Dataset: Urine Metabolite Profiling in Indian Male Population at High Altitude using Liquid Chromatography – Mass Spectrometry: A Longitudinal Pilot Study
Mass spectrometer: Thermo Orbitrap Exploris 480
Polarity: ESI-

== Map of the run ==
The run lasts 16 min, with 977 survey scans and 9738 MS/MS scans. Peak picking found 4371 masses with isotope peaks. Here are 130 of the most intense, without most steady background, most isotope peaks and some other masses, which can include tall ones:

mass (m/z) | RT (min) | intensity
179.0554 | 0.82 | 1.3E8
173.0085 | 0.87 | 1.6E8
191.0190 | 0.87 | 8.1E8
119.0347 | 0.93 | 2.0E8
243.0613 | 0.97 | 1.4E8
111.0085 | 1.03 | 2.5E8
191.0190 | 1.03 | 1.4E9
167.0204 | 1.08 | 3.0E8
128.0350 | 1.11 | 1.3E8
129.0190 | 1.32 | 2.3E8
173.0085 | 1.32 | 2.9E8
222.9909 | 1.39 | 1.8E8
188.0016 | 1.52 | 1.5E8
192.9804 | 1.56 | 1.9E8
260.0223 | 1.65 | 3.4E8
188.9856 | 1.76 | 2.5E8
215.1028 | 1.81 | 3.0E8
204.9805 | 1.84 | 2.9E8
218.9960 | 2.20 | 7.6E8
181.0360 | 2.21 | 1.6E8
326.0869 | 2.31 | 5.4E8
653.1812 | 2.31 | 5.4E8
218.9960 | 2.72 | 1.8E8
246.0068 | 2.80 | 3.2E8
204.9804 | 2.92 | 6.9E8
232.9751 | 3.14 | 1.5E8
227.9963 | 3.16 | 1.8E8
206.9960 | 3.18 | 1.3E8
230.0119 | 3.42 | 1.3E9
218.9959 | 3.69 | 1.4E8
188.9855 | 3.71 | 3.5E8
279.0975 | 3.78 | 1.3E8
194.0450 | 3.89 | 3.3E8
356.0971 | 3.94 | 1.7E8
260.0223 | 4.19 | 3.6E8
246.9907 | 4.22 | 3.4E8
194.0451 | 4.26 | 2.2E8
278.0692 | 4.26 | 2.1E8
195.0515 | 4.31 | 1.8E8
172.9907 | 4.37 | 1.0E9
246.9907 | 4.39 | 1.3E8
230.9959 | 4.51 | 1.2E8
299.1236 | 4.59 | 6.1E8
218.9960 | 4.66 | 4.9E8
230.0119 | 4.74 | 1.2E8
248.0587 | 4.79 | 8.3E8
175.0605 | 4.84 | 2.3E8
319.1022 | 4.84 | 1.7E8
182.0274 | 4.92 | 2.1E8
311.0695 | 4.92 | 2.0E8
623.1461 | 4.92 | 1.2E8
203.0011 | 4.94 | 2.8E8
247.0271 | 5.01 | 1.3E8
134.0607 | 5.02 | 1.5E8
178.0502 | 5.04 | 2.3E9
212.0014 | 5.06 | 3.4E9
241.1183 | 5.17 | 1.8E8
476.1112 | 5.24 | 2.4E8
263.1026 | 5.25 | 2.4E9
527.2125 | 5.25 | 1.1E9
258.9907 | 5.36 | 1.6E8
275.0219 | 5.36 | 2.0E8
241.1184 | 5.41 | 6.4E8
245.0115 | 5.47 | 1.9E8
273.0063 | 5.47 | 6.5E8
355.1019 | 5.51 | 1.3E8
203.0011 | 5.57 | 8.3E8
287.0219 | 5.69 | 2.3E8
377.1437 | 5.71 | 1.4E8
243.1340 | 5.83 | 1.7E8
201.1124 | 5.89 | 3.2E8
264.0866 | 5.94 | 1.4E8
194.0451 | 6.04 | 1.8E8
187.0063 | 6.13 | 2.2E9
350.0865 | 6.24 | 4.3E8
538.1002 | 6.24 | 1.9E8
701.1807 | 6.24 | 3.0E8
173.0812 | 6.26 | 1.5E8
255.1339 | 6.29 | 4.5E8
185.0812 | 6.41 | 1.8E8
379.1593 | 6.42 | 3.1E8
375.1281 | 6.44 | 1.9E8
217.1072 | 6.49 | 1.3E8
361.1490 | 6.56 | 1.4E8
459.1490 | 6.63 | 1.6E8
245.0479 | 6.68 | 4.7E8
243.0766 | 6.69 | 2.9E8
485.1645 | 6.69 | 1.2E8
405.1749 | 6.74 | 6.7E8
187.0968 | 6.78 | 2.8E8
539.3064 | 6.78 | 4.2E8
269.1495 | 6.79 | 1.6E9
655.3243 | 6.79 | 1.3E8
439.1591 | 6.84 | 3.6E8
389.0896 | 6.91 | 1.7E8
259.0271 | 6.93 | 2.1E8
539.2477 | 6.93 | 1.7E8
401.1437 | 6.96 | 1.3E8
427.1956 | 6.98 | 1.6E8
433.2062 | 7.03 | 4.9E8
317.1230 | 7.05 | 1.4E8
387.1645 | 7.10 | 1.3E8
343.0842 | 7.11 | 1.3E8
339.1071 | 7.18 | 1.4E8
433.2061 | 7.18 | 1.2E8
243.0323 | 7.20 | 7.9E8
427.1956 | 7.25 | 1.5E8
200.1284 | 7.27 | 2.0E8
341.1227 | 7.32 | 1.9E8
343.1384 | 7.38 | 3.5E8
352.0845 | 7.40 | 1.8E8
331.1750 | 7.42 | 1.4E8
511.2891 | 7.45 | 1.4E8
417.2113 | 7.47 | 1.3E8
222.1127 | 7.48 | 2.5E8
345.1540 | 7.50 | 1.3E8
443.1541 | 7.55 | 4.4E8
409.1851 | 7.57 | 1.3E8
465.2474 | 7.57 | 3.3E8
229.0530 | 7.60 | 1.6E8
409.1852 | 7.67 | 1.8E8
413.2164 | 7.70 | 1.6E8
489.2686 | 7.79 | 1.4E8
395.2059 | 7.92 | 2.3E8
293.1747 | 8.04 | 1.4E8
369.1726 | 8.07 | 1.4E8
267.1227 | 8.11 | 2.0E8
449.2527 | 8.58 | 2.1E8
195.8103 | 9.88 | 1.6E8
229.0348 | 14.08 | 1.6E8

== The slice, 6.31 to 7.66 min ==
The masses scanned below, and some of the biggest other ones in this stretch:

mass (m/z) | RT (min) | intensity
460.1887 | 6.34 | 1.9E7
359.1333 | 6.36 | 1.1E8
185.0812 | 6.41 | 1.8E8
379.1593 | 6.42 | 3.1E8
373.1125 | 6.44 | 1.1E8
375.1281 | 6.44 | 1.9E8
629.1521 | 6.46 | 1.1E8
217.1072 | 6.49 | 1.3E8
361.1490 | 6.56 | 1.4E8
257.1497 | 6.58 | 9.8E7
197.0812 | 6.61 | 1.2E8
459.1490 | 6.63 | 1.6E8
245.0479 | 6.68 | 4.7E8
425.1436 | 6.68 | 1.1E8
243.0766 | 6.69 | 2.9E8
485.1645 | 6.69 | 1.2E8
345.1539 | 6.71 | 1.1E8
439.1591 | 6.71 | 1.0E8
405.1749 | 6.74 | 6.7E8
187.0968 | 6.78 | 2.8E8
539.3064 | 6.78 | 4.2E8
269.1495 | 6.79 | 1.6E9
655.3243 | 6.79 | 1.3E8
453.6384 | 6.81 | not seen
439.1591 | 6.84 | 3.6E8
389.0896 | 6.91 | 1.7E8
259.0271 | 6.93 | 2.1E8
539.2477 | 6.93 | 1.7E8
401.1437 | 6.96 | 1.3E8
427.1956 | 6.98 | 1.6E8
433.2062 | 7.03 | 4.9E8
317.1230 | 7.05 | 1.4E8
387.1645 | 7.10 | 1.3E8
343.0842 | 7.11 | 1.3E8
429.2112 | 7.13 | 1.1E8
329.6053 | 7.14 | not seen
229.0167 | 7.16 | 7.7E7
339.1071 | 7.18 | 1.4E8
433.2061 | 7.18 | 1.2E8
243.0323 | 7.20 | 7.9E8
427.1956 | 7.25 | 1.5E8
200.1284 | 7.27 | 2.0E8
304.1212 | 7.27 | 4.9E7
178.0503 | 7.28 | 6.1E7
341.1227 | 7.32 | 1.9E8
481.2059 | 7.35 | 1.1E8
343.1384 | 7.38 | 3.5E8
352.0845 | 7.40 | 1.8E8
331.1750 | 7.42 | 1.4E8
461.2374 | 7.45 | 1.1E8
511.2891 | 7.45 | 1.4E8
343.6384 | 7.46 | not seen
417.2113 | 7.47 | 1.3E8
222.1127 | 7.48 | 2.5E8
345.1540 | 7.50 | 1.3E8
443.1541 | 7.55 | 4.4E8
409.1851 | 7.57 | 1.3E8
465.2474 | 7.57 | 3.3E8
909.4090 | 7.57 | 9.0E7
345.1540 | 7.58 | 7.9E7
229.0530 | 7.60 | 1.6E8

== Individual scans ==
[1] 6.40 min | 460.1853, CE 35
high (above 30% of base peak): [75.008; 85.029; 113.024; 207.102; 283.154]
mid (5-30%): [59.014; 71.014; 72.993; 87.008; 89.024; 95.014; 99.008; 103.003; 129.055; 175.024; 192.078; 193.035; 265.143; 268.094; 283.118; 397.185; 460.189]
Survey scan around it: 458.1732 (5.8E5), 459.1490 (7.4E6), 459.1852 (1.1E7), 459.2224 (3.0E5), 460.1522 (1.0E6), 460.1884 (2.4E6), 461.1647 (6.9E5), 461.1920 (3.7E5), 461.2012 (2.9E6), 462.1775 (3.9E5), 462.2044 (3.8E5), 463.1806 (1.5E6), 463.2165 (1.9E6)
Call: Formula candidates: C17H36NO9P2-, score 0.33. By mass alone: 113.024 C5H5O3-, 85.029 C4H5O2-, 75.008 C2H3O3-, 71.014 C3H3O2-, 59.014 C2H3O2-. Possible markers: 113.024 (hexuronic acid or hexose fragment).

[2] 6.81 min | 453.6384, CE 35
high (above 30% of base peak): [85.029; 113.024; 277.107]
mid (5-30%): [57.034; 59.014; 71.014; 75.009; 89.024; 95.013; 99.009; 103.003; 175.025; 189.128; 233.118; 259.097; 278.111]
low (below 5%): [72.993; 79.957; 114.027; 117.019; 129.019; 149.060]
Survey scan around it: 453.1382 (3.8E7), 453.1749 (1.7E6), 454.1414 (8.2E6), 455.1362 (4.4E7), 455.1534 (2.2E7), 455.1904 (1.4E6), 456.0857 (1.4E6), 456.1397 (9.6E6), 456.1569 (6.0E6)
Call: By mass alone: 113.024 C5H5O3-, 95.013 C5H3O2-, 85.029 C4H5O2-, 71.014 C3H3O2-, 59.014 C2H3O2-. Possible markers: 113.024 (hexuronic acid or hexose fragment).

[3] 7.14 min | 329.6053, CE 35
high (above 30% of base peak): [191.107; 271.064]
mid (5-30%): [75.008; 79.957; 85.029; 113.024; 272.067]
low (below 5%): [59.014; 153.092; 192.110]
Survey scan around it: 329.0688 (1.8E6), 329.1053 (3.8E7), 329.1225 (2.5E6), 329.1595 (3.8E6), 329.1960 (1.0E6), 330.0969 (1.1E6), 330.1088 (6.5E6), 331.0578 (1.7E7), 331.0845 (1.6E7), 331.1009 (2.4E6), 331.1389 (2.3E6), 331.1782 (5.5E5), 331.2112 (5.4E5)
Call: By mass alone: 113.024 C5H5O3-, 85.029 C4H5O2-, 75.008 C2H3O3-.

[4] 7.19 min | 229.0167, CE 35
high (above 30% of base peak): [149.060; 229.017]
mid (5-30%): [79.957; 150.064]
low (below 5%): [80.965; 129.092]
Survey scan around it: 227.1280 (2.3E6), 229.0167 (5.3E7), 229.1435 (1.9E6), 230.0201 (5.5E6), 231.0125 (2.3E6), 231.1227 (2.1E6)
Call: Composition C9H9O5S-; not identified further. Class: Organic sulfuric acids and derivatives.

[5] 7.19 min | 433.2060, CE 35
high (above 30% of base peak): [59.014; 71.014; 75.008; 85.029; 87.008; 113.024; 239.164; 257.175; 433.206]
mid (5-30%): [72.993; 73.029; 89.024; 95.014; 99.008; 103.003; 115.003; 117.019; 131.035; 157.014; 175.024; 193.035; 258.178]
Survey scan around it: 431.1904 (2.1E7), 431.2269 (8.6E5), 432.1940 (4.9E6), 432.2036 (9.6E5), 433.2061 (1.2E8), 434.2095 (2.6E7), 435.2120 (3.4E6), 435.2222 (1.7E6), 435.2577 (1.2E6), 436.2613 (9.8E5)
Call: Likely formula C20H34O10 ([M-H]-, ion C20H33O10-).

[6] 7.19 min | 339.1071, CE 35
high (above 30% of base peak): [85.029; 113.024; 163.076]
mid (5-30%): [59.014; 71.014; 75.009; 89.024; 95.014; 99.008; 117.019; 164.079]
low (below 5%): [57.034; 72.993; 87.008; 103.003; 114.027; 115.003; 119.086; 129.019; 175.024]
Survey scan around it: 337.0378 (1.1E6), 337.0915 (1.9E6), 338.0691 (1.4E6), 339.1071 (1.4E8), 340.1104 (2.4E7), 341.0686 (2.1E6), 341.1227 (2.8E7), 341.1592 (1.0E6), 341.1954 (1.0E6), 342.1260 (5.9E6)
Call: Likely formula C16H20O8 ([M-H]-, ion C16H19O8-). Class: Organooxygen compounds.

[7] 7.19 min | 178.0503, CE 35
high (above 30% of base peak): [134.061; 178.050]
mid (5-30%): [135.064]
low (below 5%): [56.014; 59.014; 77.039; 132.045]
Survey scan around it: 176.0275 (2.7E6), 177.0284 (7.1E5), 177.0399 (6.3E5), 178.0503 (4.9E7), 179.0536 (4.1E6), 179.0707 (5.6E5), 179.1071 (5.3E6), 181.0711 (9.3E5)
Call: Composition C9H8NO3-; not identified further.

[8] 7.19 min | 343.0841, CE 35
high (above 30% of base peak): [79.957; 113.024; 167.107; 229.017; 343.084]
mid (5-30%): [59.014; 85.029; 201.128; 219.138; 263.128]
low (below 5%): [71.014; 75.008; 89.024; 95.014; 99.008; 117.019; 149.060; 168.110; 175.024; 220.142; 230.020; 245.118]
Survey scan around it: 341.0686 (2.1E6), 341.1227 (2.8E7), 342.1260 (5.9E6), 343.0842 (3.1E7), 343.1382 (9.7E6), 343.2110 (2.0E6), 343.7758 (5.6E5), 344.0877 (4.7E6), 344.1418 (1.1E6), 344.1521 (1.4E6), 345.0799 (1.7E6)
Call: Likely formula C15H20O7S ([M-H]-, ion C15H19O7S-).

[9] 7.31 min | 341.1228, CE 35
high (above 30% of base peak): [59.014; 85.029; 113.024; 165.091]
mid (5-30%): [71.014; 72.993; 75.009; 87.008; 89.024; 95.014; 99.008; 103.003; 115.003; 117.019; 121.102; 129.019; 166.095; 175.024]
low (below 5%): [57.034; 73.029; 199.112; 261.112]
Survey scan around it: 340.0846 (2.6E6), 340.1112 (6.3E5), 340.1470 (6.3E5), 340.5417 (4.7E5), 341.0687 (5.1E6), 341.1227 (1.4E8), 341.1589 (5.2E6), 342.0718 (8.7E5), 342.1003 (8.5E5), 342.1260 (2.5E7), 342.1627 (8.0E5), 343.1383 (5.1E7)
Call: Likely formula C16H22O8 ([M-H]-, ion C16H21O8-).

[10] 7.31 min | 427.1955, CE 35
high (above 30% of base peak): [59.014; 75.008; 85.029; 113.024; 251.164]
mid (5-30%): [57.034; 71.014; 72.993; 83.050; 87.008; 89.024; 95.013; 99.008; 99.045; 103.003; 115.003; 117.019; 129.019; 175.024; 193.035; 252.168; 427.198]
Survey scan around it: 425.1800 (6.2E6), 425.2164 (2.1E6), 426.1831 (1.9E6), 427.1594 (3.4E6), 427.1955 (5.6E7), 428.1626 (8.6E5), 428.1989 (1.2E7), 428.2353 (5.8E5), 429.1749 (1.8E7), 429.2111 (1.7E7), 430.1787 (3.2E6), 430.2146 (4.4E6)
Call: Likely formula C21H32O9 ([M-H]-, ion C21H31O9-).

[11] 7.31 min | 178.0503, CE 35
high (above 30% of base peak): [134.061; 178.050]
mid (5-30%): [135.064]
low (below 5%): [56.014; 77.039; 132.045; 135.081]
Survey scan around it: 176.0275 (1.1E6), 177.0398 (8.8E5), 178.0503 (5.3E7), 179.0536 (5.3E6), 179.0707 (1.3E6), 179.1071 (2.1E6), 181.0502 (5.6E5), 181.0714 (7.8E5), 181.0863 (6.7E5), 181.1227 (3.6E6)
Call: Composition C9H8NO3-; not identified further.

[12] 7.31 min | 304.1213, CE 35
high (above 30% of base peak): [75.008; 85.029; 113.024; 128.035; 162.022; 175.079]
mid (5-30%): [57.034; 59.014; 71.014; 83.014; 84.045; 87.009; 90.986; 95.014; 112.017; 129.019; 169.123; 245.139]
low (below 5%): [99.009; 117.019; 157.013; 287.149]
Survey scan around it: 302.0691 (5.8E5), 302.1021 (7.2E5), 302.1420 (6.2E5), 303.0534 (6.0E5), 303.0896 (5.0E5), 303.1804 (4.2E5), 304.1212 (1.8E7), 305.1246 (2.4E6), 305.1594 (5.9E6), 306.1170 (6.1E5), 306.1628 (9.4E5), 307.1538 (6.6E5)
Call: Composition C13H22NO5S-; not identified further. Class: Carboxylic acids and derivatives.

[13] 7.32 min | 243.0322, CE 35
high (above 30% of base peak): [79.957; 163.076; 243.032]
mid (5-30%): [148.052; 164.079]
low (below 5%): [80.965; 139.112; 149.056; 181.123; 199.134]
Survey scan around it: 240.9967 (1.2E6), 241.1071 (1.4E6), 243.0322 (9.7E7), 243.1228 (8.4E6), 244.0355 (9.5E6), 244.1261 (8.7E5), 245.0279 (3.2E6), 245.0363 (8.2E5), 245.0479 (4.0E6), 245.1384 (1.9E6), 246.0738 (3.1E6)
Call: Composition C10H11O5S-; not identified further. Class: Organic sulfuric acids and derivatives.

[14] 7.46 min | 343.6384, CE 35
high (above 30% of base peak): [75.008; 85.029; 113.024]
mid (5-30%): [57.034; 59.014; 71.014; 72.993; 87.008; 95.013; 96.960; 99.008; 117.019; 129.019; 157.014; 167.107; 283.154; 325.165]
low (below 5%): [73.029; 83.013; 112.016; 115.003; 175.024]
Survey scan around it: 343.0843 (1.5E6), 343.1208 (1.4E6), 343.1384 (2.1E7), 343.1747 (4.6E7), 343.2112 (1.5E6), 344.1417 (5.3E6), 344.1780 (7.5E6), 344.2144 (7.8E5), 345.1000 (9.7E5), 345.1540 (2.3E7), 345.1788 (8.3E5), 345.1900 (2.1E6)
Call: By mass alone: 113.024 C5H5O3-, 95.013 C5H3O2-, 85.029 C4H5O2-, 75.008 C2H3O3-, 59.014 C2H3O2-. Possible markers: 113.024 (hexuronic acid or hexose fragment).

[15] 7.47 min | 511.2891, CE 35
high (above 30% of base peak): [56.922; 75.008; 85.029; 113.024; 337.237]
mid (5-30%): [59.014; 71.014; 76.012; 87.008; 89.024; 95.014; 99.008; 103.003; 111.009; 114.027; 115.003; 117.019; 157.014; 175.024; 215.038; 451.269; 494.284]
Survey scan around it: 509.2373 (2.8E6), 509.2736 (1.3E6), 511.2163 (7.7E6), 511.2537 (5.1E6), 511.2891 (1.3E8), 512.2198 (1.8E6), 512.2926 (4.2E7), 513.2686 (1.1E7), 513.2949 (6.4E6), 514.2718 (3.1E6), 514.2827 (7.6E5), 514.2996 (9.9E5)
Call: Likely formula C27H44O9 ([M-H]-, ion C27H43O9-).
Chance of each structure for C27H44O9 [M-H]-: CC12CCC(O)CC1CCC1C2CCC2(C)C(C(CO)OC3OC(C(=O)O)C(O)C(O)C3O)CCC12 (0.09); CC(O)C1CCC2C3CC(OC4OC(C(=O)O)C(O)C(O)C4O)C4CC(O)CCC4(C)C3CCC12C (0.03); other (0.88)

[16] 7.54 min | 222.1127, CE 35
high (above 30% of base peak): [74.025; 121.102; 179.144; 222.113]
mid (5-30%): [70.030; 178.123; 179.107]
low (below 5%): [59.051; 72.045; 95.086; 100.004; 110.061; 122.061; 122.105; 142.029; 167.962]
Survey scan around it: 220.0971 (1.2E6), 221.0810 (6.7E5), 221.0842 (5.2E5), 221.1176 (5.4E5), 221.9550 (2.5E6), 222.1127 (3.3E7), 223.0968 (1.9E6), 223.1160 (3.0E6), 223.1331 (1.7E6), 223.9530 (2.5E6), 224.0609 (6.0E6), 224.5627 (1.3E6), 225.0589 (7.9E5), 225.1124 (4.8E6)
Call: Tentatively the lipid FA 10:3 amide of glycine (C12H17NO3, [M-H]-).

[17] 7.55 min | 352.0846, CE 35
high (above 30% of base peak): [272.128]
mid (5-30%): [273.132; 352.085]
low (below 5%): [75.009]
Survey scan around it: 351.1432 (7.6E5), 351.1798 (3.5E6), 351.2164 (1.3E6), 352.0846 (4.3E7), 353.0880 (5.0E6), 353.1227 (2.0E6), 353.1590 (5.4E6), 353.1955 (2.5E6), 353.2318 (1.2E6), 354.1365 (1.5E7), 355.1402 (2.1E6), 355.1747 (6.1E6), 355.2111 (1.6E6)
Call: Likely formula C16H19NO6S ([M-H]-, ion C16H18NO6S-).

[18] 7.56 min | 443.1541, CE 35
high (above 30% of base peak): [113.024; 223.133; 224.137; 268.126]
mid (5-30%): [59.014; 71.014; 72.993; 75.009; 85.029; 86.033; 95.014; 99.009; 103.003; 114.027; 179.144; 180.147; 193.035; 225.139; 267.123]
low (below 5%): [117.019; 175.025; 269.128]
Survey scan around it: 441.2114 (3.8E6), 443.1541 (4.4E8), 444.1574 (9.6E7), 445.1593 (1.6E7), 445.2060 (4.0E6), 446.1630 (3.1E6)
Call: Likely formula C20H28O11 ([M-H]-, ion C20H27O11-).
Chance of each structure for C20H28O11 [M-H]-: CC12CCC(C(=O)OC3OC(C(=O)O)C(O)C(O)C3O)C(CCC(=O)O)C1CCC2=O (0.10); CCCCCc1oc(CCC(=O)OC2OC(C(=O)O)C(O)C(O)C2O)c(C(=O)O)c1C (in silico) (0.03); other (0.87)

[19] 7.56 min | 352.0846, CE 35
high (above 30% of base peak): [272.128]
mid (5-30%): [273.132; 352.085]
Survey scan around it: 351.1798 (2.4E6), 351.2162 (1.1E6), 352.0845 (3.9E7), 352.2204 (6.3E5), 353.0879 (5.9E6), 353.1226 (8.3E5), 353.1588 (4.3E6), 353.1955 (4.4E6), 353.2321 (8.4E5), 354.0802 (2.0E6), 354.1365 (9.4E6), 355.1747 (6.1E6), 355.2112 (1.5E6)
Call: Ion formula probably C16H18NO6S-.

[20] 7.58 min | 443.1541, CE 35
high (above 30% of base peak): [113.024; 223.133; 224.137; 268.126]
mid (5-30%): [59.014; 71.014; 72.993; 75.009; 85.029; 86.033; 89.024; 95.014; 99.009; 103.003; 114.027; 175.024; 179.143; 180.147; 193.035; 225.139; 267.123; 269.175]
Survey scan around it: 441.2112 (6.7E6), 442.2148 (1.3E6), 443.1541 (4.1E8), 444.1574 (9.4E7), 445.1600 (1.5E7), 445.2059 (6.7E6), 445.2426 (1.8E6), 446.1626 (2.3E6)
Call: Likely formula C20H28O11 ([M-H]-, ion C20H27O11-).
Chance of each structure for C20H28O11 [M-H]-: CC12CCC(C(=O)OC3OC(C(=O)O)C(O)C(O)C3O)C(CCC(=O)O)C1CCC2=O (0.10); CCCCCc1oc(CCC(=O)OC2OC(C(=O)O)C(O)C(O)C2O)c(C(=O)O)c1C (in silico) (0.03); other (0.87)

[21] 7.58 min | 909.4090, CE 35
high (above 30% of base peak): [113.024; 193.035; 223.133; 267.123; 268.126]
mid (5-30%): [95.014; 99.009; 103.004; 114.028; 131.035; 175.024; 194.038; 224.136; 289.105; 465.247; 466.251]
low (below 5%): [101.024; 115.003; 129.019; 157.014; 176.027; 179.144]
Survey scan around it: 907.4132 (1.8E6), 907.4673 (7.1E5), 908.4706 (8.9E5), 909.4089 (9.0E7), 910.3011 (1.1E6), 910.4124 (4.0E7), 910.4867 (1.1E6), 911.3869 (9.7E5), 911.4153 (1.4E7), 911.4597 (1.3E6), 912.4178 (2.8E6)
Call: By mass alone: 131.035 C5H7O4-, 113.024 C5H5O3-, 103.004 C3H3O4-, 99.009 C4H3O3-, 95.014 C5H3O2-. Possible markers: 113.024 (hexuronic acid or hexose fragment).

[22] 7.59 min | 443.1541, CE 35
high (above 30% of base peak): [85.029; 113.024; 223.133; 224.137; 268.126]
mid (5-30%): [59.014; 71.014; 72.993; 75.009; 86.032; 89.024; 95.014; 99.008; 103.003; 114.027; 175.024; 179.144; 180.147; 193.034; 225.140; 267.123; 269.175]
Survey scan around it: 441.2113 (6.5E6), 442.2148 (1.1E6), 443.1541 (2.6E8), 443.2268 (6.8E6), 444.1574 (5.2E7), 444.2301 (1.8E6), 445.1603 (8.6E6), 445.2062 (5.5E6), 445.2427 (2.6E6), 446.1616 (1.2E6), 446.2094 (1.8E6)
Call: Likely formula C20H28O11 ([M-H]-, ion C20H27O11-).
Chance of each structure for C20H28O11 [M-H]-: CC12CCC(C(=O)OC3OC(C(=O)O)C(O)C(O)C3O)C(CCC(=O)O)C1CCC2=O (0.10); CCCCCc1oc(CCC(=O)OC2OC(C(=O)O)C(O)C(O)C2O)c(C(=O)O)c1C (in silico) (0.03); other (0.87)

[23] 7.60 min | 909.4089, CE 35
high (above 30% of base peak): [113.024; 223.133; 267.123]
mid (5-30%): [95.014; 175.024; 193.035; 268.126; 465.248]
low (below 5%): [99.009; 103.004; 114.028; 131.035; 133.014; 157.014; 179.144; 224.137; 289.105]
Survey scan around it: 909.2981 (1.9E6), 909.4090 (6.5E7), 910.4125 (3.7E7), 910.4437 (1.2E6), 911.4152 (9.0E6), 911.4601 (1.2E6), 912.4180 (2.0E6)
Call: By mass alone: 113.024 C5H5O3-, 95.014 C5H3O2-. Possible markers: 113.024 (hexuronic acid or hexose fragment).

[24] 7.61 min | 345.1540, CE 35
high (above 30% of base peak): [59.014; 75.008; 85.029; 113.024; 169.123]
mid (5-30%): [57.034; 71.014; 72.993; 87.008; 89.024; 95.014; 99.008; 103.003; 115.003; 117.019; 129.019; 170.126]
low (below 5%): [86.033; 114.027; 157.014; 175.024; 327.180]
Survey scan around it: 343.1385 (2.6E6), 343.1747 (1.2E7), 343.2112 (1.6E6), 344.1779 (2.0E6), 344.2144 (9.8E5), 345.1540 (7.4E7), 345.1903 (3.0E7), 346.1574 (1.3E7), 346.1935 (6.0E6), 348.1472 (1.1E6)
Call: Likely formula C16H26O8 ([M-H]-, ion C16H25O8-).

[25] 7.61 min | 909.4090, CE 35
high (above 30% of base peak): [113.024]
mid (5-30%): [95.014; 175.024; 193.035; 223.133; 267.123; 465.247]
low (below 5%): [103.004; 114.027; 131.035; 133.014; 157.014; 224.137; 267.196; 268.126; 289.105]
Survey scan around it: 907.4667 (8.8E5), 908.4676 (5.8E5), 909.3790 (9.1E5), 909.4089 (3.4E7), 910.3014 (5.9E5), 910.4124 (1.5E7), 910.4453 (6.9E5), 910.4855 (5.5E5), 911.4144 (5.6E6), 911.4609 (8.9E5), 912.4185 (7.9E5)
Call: By mass alone: 113.024 C5H5O3-, 95.014 C5H3O2-. Possible markers: 113.024 (hexuronic acid or hexose fragment).

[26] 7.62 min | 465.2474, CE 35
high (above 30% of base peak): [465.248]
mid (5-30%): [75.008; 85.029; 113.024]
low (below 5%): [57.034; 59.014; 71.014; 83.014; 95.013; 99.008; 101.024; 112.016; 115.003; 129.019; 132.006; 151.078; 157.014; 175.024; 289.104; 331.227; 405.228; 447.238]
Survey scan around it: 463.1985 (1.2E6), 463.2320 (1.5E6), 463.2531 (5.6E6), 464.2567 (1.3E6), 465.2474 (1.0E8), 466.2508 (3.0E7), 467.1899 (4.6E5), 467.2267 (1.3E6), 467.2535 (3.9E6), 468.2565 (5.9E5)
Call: Putatively Androsterone glucuronide (C25H38O8, [M-H]-): OC1C(C(=O)O)OC(OC2CCC3(C)C(CCC4C5CCC(=O)C5(C)CCC43)C2)C(O)C1O Stereochemistry is not determined. (Lipids and lipid-like molecules > Steroids and steroid derivatives)

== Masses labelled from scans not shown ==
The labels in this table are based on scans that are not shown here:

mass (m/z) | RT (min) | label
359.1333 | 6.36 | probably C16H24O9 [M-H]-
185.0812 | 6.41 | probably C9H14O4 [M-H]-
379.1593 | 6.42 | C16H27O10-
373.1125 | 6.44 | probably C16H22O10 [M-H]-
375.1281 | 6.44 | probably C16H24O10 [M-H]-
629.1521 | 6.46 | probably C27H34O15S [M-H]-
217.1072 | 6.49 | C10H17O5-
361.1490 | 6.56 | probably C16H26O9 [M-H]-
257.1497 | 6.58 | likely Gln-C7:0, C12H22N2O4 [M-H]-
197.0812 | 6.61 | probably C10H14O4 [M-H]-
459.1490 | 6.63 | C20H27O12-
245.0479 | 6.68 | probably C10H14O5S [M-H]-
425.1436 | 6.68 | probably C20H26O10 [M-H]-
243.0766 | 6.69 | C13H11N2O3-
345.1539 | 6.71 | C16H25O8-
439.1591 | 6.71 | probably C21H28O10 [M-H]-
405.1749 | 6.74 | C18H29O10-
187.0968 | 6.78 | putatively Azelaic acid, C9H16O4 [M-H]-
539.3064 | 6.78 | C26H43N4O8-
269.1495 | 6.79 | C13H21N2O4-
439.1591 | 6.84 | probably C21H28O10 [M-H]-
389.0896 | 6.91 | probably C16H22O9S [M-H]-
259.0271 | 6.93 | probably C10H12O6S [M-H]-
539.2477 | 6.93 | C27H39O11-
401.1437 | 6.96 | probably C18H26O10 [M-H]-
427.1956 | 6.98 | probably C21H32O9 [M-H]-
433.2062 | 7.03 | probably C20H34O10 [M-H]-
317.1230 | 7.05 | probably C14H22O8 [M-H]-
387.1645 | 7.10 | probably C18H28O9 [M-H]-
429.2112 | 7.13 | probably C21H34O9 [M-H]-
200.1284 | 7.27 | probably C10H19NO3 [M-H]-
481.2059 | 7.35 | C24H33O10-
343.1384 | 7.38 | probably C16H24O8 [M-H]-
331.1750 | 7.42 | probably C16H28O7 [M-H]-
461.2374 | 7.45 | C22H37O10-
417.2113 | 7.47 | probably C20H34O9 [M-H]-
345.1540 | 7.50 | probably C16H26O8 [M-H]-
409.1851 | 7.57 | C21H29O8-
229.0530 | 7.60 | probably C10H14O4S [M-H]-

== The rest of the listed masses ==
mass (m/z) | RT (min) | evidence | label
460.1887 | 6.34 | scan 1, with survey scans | probably an isotope peak of 459.1853
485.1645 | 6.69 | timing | probably [M+HCOO]- of the molecule that gives 439.1591 (C21H28O10)
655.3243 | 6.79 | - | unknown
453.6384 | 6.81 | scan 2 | unknown
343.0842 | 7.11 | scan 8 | probably C15H20O7S [M-H]-
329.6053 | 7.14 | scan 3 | unknown
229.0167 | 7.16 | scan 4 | C9H9O5S-
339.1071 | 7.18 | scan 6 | probably C16H20O8 [M-H]-
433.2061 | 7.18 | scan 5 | probably C20H34O10 [M-H]-
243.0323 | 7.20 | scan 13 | C10H11O5S-
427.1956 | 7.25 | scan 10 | probably C21H32O9 [M-H]-
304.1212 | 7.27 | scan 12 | C13H22NO5S-
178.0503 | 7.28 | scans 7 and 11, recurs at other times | C9H8NO3- (perhaps background, or a peak's tail)
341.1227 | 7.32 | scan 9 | probably C16H22O8 [M-H]-
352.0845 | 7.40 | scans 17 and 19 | probably C16H19NO6S [M-H]-
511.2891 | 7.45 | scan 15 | probably C27H44O9 [M-H]-
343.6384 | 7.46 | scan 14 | unknown
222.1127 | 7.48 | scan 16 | tentatively FA 10:3 amide of glycine, C12H17NO3 [M-H]-
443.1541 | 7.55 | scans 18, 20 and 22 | probably C20H28O11 [M-H]-
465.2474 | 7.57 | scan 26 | putatively Androsterone glucuronide or an isomer, C25H38O8 [M-H]-
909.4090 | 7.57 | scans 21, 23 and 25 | unknown
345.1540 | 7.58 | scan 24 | probably C16H26O8 [M-H]-

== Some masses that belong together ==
- At 6.71 min, 2 masses probably come from one molecule, C21H28O10: 439.1591 [M-H]- and 485.1645 [M+HCOO]-.